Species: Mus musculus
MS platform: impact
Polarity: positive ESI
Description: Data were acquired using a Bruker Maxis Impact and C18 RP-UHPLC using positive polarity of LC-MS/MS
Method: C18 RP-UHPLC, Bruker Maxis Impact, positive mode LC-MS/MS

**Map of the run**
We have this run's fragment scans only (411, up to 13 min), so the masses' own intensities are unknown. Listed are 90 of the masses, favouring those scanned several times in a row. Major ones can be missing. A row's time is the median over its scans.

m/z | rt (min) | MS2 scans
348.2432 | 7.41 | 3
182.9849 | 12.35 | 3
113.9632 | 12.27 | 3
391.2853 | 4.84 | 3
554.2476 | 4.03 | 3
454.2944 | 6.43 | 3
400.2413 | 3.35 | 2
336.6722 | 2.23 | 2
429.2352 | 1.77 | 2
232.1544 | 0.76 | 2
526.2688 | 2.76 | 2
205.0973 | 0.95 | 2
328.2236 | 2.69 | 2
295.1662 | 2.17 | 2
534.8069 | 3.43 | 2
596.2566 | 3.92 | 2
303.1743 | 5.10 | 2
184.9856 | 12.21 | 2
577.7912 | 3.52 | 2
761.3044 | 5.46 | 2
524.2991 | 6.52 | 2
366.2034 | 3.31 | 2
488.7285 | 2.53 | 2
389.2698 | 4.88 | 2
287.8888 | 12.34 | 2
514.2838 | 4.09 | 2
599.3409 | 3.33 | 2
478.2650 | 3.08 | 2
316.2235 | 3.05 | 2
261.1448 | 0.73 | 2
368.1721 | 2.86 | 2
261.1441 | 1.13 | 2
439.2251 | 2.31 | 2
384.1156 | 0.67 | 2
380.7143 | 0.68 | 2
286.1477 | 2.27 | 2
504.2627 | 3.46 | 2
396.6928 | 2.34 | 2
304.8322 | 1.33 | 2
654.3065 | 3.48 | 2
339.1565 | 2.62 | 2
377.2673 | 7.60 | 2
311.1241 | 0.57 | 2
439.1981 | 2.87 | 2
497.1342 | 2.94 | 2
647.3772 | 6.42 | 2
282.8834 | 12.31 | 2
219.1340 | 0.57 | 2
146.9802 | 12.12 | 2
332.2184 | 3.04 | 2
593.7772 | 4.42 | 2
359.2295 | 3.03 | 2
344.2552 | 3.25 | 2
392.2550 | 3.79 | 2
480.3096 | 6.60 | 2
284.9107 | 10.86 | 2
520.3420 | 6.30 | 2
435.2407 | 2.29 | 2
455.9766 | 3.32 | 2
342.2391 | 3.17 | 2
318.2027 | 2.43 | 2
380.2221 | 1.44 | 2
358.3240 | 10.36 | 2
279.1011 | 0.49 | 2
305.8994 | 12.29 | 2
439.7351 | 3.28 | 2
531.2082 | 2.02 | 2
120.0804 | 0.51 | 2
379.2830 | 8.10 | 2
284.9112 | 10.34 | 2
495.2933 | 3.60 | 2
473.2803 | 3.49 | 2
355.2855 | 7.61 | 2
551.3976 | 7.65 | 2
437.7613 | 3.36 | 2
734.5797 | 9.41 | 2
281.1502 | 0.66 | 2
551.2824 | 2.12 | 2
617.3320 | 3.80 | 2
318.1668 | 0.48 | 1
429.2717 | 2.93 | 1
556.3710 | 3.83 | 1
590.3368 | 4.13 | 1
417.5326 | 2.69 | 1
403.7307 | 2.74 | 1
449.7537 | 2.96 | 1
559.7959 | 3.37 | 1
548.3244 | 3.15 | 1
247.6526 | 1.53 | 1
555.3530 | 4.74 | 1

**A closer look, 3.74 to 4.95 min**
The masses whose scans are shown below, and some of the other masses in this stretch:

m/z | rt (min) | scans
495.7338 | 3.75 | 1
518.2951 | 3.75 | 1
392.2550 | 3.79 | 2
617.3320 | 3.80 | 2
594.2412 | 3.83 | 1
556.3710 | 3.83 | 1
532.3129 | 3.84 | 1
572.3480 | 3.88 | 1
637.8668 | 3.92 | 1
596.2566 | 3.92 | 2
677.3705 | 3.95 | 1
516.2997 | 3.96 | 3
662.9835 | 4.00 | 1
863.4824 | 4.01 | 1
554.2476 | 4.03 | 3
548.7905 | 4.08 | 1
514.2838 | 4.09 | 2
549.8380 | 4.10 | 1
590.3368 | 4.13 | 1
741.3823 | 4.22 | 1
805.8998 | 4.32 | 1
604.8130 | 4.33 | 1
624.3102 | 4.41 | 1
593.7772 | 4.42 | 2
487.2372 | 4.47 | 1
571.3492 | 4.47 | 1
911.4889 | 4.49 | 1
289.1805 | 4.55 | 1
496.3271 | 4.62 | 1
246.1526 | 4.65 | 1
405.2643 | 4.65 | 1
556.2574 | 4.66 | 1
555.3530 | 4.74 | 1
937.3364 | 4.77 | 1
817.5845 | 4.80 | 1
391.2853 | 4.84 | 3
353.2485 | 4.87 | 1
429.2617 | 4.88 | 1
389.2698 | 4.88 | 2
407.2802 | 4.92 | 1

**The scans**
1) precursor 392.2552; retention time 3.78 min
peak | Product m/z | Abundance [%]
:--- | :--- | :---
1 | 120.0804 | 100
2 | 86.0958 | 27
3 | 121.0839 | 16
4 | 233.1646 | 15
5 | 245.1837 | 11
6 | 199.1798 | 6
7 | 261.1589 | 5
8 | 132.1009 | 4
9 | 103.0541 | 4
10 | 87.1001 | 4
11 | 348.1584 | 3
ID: Fragment formulas: 261.1589 C15H21N2O2+, 233.1646 C14H21N2O+, 199.1798 C11H23N2O+, 86.0958 C5H12N+. Tentatively Phe-Leu-Ile, CCC(C)C(NC(=O)C(CC(C)C)NC(=O)C(N)Cc1ccccc1)C(=O)O or a related isomer (C21H33N3O4, [M+H]+). Estimated probability 0.53. Likely class: Polypeptides.

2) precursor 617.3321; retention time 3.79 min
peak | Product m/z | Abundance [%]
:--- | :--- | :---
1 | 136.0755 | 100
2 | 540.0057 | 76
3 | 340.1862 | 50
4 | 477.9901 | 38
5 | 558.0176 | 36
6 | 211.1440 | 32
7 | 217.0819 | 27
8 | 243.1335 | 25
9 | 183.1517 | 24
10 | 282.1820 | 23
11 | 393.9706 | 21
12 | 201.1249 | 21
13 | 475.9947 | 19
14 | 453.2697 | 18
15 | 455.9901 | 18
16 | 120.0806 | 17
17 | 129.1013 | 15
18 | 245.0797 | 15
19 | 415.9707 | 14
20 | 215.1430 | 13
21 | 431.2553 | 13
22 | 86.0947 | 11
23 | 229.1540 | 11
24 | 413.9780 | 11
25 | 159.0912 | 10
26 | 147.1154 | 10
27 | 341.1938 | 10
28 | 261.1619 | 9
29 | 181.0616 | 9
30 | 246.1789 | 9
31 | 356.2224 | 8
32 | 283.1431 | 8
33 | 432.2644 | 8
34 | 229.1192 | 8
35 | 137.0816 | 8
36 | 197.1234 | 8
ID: By mass alone: 159.0912 C10H11N2+, 136.0755 C8H10NO+. Possible markers: 136.0755 (tyrosine immonium).

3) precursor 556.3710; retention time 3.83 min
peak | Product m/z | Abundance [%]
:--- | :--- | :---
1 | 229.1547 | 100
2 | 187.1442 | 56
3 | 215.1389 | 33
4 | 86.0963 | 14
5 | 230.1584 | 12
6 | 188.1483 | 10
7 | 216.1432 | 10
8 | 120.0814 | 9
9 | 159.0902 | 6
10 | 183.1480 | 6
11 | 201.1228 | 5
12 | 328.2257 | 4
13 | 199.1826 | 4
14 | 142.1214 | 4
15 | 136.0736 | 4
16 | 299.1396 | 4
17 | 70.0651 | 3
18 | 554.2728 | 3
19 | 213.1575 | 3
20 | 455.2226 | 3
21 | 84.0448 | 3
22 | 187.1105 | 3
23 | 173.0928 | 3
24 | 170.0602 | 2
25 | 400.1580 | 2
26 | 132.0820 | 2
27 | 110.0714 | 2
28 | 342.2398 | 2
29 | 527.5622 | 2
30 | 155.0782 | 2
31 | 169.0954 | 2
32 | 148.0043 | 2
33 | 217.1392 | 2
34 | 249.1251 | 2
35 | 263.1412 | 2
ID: Assigned product ions: 229.1547 C11H21N2O3+, 187.1442 C9H19N2O2+. Likely formula C27H49N5O7 ([M+H]+, ion C27H50N5O7+). Estimated probability 0.98. Likely class: Polypeptides.

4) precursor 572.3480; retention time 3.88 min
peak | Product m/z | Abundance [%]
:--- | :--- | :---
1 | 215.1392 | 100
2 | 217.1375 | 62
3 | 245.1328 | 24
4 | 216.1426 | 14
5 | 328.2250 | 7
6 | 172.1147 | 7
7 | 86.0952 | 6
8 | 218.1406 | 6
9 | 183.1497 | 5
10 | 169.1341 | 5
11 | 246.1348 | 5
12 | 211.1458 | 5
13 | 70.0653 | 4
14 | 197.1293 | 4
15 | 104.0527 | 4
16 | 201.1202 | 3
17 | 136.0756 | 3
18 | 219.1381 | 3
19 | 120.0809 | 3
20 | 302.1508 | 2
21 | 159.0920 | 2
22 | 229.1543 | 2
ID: Likely formula C27H49N5O6S ([M+H]+, ion C27H50N5O6S+). Estimated probability 0.99.

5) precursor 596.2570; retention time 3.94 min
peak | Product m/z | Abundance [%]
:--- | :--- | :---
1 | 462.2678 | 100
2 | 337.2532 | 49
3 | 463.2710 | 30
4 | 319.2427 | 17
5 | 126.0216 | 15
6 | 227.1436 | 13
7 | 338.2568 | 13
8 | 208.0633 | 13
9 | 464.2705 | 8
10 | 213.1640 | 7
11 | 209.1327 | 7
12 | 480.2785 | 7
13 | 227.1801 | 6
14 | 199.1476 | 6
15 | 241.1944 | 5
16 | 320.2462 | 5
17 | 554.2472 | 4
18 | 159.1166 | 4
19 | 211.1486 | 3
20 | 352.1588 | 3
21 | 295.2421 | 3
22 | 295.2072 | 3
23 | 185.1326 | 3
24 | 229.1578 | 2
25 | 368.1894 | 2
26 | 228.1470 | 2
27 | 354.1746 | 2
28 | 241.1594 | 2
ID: Peaks explained: 337.2532 C24H33O+, 319.2427 C24H31+, 126.0216 C2H8NO3S+. Tentatively 3-Sulfocholyltaurine, CC(CCC(=O)NCCS(=O)(=O)O)C1CCC2C3C(O)CC4CC(OS(=O)(=O)O)CCC4(C)C3CC(O)C12C or a related isomer (C26H45NO10S2, [M+H]+). Estimated probability 0.53. Likely class: Steroids and steroid derivatives.
Possible structures for C26H45NO10S2 [M+H]+ (probability):
- 3-Sulfocholyltaurine, CC(CCC(=O)NCCS(=O)(=O)O)C1CCC2C3C(O)CC4CC(OS(=O)(=O)O)CCC4(C)C3CC(O)C12C, p=0.40
- CC(CCC(=O)NCCS(=O)(=O)O)C1CCC2C3C(OS(=O)(=O)O)CC4CC(O)CCC4(C)C3CC(O)C12C, p=0.13
- CC(CCC(=O)NCCS(=O)(=O)O)C1CCC2C3C(OS(=O)(=O)O)C(O)C4CC(O)CCC4(C)C3CCC12C, p=0.06
- other, p=0.41

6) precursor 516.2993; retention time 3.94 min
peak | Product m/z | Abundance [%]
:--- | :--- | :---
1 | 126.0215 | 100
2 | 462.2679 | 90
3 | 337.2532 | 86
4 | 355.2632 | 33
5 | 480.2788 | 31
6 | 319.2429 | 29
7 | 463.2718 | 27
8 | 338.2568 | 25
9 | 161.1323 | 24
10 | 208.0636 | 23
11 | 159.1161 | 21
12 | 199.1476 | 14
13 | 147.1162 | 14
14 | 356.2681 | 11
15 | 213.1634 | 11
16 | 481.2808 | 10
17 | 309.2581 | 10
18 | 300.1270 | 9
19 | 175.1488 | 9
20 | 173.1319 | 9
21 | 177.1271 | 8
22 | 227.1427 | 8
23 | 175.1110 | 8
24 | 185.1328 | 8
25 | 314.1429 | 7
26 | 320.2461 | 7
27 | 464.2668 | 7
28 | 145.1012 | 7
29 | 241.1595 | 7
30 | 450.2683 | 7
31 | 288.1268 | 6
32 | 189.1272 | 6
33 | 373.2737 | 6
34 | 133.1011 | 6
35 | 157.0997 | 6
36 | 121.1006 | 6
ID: Assigned ions: 462.2679 C26H40NO4S+, 337.2532 C24H33O+, 126.0215 C2H8NO3S+. Likely formula C26H45NO7S ([M+H]+, ion C26H46NO7S+). Estimated probability 0.99. Likely class: Steroids and steroid derivatives.

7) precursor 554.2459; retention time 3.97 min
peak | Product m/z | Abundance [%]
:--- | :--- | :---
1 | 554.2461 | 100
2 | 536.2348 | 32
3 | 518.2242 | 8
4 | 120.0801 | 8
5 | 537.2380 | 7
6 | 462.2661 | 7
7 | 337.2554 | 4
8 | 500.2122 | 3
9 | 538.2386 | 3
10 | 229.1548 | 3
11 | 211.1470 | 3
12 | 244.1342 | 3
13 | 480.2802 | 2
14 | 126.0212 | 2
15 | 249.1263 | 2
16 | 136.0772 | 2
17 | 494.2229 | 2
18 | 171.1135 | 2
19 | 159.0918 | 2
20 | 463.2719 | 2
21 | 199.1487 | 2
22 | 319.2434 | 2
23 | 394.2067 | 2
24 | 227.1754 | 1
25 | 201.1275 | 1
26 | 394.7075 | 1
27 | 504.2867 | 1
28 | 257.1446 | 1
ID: Mass differences fit H2O to 536.2348, 2 H2O to 518.2242. By mass alone: 159.0918 C10H11N2+.

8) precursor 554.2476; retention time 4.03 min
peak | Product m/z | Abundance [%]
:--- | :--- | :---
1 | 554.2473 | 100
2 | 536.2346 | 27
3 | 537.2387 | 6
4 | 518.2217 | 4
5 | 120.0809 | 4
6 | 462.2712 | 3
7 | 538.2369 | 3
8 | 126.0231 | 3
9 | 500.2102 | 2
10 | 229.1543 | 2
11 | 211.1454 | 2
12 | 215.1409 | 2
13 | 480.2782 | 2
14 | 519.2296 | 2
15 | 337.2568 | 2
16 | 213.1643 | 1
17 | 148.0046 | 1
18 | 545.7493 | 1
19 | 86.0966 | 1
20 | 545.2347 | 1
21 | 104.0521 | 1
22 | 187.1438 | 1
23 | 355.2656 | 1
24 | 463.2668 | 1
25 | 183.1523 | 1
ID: Mass differences fit H2O to 536.2346.

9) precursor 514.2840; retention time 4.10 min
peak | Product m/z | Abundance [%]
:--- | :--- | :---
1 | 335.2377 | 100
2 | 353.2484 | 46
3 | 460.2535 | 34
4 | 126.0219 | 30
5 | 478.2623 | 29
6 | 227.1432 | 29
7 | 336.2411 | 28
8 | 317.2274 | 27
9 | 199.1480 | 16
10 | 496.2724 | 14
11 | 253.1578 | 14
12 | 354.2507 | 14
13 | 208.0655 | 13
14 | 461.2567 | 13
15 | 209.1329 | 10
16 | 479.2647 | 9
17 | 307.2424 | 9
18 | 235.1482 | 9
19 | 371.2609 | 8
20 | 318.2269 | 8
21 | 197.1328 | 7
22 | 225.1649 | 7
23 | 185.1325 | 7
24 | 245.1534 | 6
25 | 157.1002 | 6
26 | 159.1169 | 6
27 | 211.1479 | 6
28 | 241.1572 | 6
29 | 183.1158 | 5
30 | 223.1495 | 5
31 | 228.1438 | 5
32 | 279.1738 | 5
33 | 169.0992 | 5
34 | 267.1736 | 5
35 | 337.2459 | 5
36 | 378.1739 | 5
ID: Mass differences fit H2O to 496.2724, 2 H2O to 478.2623. Assigned product ions: 353.2484 C24H33O2+, 335.2377 C24H31O+. [M+H]+ of C26H43NO7S, probably 7-oxo-taurodeoxycholate, CC(CCC(=O)NCCS(=O)(=O)O)C1CCC2C3C(=O)CC4CC(O)CCC4(C)C3CC(O)C12C. Estimated probability 0.70. Likely class: Steroids and steroid derivatives.
Possible structures for C26H43NO7S [M+H]+ (probability):
- 7-oxo-taurodeoxycholate, CC(CCC(=O)NCCS(=O)(=O)O)C1CCC2C3C(=O)CC4CC(O)CCC4(C)C3CC(O)C12C, p=0.70
- other, p=0.30

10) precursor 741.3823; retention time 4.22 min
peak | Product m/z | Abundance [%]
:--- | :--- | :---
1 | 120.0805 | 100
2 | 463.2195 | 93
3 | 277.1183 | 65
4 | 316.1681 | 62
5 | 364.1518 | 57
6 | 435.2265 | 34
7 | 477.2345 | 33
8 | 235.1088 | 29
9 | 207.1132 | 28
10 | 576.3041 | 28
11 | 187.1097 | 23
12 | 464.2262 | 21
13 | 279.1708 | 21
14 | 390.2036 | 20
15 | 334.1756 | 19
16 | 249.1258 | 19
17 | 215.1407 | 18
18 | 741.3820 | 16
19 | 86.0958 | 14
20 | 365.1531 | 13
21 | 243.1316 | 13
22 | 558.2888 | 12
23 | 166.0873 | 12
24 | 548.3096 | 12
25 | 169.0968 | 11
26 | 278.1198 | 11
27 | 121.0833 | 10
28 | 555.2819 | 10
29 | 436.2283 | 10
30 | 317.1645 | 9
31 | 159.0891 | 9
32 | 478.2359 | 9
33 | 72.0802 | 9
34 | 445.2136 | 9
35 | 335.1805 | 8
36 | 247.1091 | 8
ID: Fragments: 477.2345 C23H33N4O7+, 435.2265 C26H31N2O4+, 316.1681 C22H22NO+. Likely formula C37H52N6O10 ([M+H]+, ion C37H53N6O10+). Estimated probability 0.97. Likely class: Carboxylic acids and derivatives.
Possible structures for C37H52N6O10 [M+H]+ (probability):
- CCC(C)C(NC(=O)C(CCC(=O)O)NC(=O)C(Cc1ccccc1)NC(=O)C(CO)NC(=O)C(N)C(C)C)C(=O)NC(Cc1ccccc1)C(=O)O (in silico), p=0.09
- CC(C)CC(NC(=O)C(CCC(=O)O)NC(=O)C(Cc1ccccc1)NC(=O)C(CO)NC(=O)C(N)C(C)C)C(=O)NC(Cc1ccccc1)C(=O)O (in silico), p=0.03
- other, p=0.88

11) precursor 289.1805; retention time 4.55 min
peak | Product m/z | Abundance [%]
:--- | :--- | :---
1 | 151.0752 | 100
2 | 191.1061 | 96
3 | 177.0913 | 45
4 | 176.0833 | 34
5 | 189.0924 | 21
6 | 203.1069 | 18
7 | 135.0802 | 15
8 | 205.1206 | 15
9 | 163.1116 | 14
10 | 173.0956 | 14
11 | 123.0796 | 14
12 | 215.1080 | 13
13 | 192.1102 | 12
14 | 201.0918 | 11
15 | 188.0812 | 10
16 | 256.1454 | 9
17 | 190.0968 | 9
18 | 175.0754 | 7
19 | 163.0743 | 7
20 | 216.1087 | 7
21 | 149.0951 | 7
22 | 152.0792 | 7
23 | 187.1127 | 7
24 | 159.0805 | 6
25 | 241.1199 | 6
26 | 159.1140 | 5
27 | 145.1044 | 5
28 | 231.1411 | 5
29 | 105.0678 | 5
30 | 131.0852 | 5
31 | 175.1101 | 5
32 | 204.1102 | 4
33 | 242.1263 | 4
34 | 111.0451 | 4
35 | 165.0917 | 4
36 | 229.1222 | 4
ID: Fragments: 191.1061 C12H15O2+, 151.0752 C9H11O2+. Composition C18H25O3+; not identified further. Estimated probability 1.00.

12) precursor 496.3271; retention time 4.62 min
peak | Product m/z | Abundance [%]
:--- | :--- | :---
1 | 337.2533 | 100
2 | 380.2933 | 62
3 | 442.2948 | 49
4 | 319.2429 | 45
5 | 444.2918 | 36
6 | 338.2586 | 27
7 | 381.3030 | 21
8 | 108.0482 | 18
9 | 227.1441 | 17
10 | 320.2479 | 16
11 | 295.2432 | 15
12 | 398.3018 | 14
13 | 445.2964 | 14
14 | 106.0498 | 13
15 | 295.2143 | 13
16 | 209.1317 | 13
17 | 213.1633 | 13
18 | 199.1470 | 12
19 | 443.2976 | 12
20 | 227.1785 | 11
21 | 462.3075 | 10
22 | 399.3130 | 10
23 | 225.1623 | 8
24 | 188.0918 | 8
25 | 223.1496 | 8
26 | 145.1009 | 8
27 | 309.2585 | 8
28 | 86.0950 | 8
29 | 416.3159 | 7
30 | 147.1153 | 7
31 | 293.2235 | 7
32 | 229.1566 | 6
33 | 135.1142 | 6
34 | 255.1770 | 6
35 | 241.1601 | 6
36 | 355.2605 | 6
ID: Assigned ions: 442.2948 C27H40NO4+, 337.2533 C24H33O+. C27H45NO7, [M+H]+: Ser-CA or an isomer (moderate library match). CC(CCC(=O)NC(CO)C(=O)O)C1CCC2C3C(O)CC4CC(O)CCC4(C)C3CC(O)C12C. Belongs to Steroids and steroid derivatives.

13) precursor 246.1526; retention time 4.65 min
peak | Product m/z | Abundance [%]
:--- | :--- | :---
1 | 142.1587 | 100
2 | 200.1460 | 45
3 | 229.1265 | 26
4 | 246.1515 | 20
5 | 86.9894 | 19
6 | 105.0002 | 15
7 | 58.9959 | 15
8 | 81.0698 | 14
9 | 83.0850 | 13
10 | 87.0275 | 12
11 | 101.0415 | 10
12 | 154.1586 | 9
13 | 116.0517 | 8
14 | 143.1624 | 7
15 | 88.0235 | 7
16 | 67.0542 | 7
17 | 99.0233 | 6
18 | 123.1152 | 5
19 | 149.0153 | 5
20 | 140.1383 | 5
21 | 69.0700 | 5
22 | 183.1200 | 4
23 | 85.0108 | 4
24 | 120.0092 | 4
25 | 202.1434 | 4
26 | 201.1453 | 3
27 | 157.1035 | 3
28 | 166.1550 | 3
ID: Assigned product ions: 200.1460 C11H22NS+, 142.1587 C9H20N+, 105.0002 C3H5O2S+, 86.9894 C3H3OS+, 81.0698 C6H9+, 58.9959 C2H3S+. Composition C12H24NO2S+; not identified further. Estimated probability 1.00. Likely class: Carboxylic acids and derivatives.

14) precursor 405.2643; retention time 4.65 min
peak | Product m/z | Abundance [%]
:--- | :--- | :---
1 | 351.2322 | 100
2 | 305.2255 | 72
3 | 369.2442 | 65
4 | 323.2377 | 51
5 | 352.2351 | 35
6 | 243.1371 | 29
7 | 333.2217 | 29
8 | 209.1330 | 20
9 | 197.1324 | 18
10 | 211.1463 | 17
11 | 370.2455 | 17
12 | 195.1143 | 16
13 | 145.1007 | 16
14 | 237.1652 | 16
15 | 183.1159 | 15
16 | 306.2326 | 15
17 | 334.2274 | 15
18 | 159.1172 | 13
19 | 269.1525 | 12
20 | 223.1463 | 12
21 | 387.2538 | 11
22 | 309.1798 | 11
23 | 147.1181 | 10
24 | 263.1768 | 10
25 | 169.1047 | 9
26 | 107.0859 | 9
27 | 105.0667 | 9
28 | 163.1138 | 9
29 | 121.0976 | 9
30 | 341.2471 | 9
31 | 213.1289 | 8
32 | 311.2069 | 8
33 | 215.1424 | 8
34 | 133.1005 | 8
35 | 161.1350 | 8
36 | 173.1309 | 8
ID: Peaks explained: 351.2322 C24H31O2+, 323.2377 C23H31O+, 305.2255 C23H29+. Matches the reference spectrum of 3a-7,12-diketo-cholanic-acid. Formula C24H36O5, ion [M+H]+, structure CC(CCC(=O)O)C1CCC2C3C(=O)CC4CC(O)CCC4(C)C3CC(=O)C12C.

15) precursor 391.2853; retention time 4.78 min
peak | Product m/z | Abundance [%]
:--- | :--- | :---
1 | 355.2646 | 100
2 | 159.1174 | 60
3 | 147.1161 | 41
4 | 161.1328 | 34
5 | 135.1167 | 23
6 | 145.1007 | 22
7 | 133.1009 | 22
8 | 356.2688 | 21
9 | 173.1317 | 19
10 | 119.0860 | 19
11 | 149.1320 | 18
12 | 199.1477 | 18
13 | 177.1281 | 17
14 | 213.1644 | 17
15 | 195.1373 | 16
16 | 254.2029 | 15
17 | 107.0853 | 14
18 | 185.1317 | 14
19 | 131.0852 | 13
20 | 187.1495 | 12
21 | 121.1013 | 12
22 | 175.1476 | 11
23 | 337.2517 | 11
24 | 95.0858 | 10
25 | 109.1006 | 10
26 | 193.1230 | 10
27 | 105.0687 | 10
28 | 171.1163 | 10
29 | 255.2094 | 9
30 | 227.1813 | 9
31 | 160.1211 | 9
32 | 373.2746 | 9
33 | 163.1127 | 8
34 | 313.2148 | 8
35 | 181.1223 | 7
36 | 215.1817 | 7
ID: Mass differences fit 3 H2O to 337.2517. Assigned ions: 161.1328 C12H17+, 159.1174 C12H15+, 147.1161 C11H15+, 145.1007 C11H13+, 135.1167 C10H15+, 133.1009 C10H13+. Likely formula C24H38O4 ([M+H]+, ion C24H39O4+). Estimated probability 0.81.
Possible structures (probability):
- CC(CCC(=O)O)C1CCC2C3CC(=O)C4CC(O)CCC4(C)C3CCC12C as [M+H]+, p=0.16
- 3beta,7beta-Dihydroxychol-5-en-24-oic Acid, CC(CCC(=O)O)C1CCC2C3C(O)C=C4CC(O)CCC4(C)C3CCC12C as [M+H]+, p=0.06
- Muricholic acid, CC(CCC(=O)O)C1CCC2C3C(O)C(O)C4CC(O)CCC4(C)C3CCC12C as [M+H-H2O]+, p=0.04
- 12alpha-hydroxy-3-oxo-5beta-cholan-24-oate, CC(CCC(=O)O)C1CCC2C3CCC4CC(=O)CCC4(C)C3CC(O)C12C as [M+H]+, p=0.04
- other, p=0.70

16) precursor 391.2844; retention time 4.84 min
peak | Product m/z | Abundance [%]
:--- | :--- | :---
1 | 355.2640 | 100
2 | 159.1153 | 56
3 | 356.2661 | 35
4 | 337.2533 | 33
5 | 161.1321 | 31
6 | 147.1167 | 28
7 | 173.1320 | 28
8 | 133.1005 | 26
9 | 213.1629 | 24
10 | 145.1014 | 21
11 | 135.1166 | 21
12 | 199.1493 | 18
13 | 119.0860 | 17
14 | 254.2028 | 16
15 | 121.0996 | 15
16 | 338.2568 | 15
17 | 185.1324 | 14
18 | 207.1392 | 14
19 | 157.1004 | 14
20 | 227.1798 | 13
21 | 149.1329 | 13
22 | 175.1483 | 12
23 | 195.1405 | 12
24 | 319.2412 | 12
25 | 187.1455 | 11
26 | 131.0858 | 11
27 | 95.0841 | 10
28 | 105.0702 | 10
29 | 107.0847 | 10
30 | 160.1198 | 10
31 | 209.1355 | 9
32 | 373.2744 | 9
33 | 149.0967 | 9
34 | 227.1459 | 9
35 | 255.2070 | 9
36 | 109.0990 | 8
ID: Assigned product ions: 355.2640 C24H35O2+, 337.2533 C24H33O+, 161.1321 C12H17+. Likely formula C24H38O4 ([M+H]+, ion C24H39O4+). Estimated probability 0.80.
Possible structures for C24H38O4 [M+H]+ (probability):
- 3beta,6beta-Dihydroxychol-4-en-24-oic Acid, CC(CCC(=O)O)C1CCC2C3CC(O)C4=CC(O)CCC4(C)C3CCC12C, p=0.06
- 3beta,7beta-Dihydroxychol-5-en-24-oic Acid, CC(CCC(=O)O)C1CCC2C3C(O)C=C4CC(O)CCC4(C)C3CCC12C, p=0.06
- other, p=0.88

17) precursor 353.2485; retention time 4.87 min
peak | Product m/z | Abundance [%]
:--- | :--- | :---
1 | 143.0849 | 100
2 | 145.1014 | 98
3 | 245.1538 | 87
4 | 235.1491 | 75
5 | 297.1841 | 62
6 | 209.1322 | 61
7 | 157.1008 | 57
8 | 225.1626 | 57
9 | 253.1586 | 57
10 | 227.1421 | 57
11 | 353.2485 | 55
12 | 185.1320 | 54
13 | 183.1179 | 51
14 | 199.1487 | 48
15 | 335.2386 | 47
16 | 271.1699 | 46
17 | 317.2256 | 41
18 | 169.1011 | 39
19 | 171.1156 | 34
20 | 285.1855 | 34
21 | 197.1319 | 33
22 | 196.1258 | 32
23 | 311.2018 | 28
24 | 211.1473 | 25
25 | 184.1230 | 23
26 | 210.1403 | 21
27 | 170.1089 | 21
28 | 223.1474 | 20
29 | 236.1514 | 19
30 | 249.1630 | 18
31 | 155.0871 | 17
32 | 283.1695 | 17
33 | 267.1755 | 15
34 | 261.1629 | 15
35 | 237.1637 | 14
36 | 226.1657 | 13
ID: Fragments: 145.1014 C11H13+, 143.0849 C11H11+. Composition C24H33O2+; not identified further. Estimated probability 1.00. Likely class: Steroids and steroid derivatives. May be an in-source fragment.

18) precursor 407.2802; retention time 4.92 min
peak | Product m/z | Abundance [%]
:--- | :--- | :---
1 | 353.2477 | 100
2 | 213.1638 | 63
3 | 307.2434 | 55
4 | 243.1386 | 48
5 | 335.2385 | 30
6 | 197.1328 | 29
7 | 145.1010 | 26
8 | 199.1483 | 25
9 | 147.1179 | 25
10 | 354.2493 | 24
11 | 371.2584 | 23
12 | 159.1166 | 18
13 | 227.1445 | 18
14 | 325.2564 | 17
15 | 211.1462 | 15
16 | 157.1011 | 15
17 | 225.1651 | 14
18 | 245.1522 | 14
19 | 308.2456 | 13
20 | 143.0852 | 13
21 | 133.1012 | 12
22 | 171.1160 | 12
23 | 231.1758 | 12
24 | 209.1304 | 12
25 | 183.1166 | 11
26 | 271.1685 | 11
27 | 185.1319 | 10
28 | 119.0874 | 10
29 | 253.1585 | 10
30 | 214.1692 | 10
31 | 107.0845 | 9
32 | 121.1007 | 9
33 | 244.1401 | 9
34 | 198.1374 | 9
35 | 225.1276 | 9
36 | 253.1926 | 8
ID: Peaks explained: 353.2477 C24H33O2+, 213.1638 C16H21+, 197.1328 C15H17+. Neutral formula C24H38O5 ([M+H]+); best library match 3-alpha-7-beta-12-keto, SMILES OC(=O)CCC(C)C1CCC2C3C(O)CC4CC(O)CCC4(C)C3CC(=O)C12C. Class: Lipids and lipid-like molecules / Steroids and steroid derivatives.

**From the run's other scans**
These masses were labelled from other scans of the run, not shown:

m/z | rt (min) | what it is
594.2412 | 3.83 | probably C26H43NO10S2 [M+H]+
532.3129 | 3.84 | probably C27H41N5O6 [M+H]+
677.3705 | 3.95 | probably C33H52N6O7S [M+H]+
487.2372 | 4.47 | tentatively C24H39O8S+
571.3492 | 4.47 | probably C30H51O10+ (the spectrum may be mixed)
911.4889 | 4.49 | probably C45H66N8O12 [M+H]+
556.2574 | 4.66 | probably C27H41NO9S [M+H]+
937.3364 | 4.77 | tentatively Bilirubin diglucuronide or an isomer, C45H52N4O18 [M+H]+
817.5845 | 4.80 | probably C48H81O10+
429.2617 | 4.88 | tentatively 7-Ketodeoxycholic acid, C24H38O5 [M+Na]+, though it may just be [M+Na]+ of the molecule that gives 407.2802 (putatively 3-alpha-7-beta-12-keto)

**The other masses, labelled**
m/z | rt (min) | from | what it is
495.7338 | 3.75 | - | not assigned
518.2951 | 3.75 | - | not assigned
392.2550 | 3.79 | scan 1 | tentatively Phe-Leu-Ile or an isomer, C21H33N3O4 [M+H]+
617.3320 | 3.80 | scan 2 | not assigned
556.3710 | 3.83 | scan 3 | probably C27H49N5O7 [M+H]+
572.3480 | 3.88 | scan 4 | probably C27H49N5O6S [M+H]+
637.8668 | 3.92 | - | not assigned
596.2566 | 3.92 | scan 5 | tentatively 3-Sulfocholyltaurine or an isomer, C26H45NO10S2 [M+H]+
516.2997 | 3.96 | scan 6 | probably C26H45NO7S [M+H]+
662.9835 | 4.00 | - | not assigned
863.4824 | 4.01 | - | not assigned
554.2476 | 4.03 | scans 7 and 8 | not assigned
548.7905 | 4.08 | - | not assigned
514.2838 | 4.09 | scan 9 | likely 7-oxo-taurodeoxycholate, C26H43NO7S [M+H]+
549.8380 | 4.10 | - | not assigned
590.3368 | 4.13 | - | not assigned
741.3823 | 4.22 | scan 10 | probably C37H52N6O10 [M+H]+
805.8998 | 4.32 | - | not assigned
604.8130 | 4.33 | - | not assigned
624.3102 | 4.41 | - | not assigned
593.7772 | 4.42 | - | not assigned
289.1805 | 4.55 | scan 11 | C18H25O3+
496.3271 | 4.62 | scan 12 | tentatively Ser-CA or an isomer, C27H45NO7 [M+H]+
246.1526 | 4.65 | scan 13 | C12H24NO2S+
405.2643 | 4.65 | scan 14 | putatively 3a-7,12-diketo-cholanic-acid, C24H36O5 [M+H]+
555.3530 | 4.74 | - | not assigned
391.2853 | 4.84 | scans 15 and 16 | probably C24H38O4 [M+H]+
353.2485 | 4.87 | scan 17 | C24H33O2+
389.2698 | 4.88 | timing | probably [M+H-H2O]+ of the molecule that gives 407.2802 (putatively 3-alpha-7-beta-12-keto)
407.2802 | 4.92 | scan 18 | putatively 3-alpha-7-beta-12-keto, C24H38O5 [M+H]+

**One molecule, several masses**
- At 4.92 min, 2 masses probably come from one molecule, putatively 3-alpha-7-beta-12-keto (C24H38O5): 407.2802 [M+H]+ and 389.2698 [M+H-H2O]+.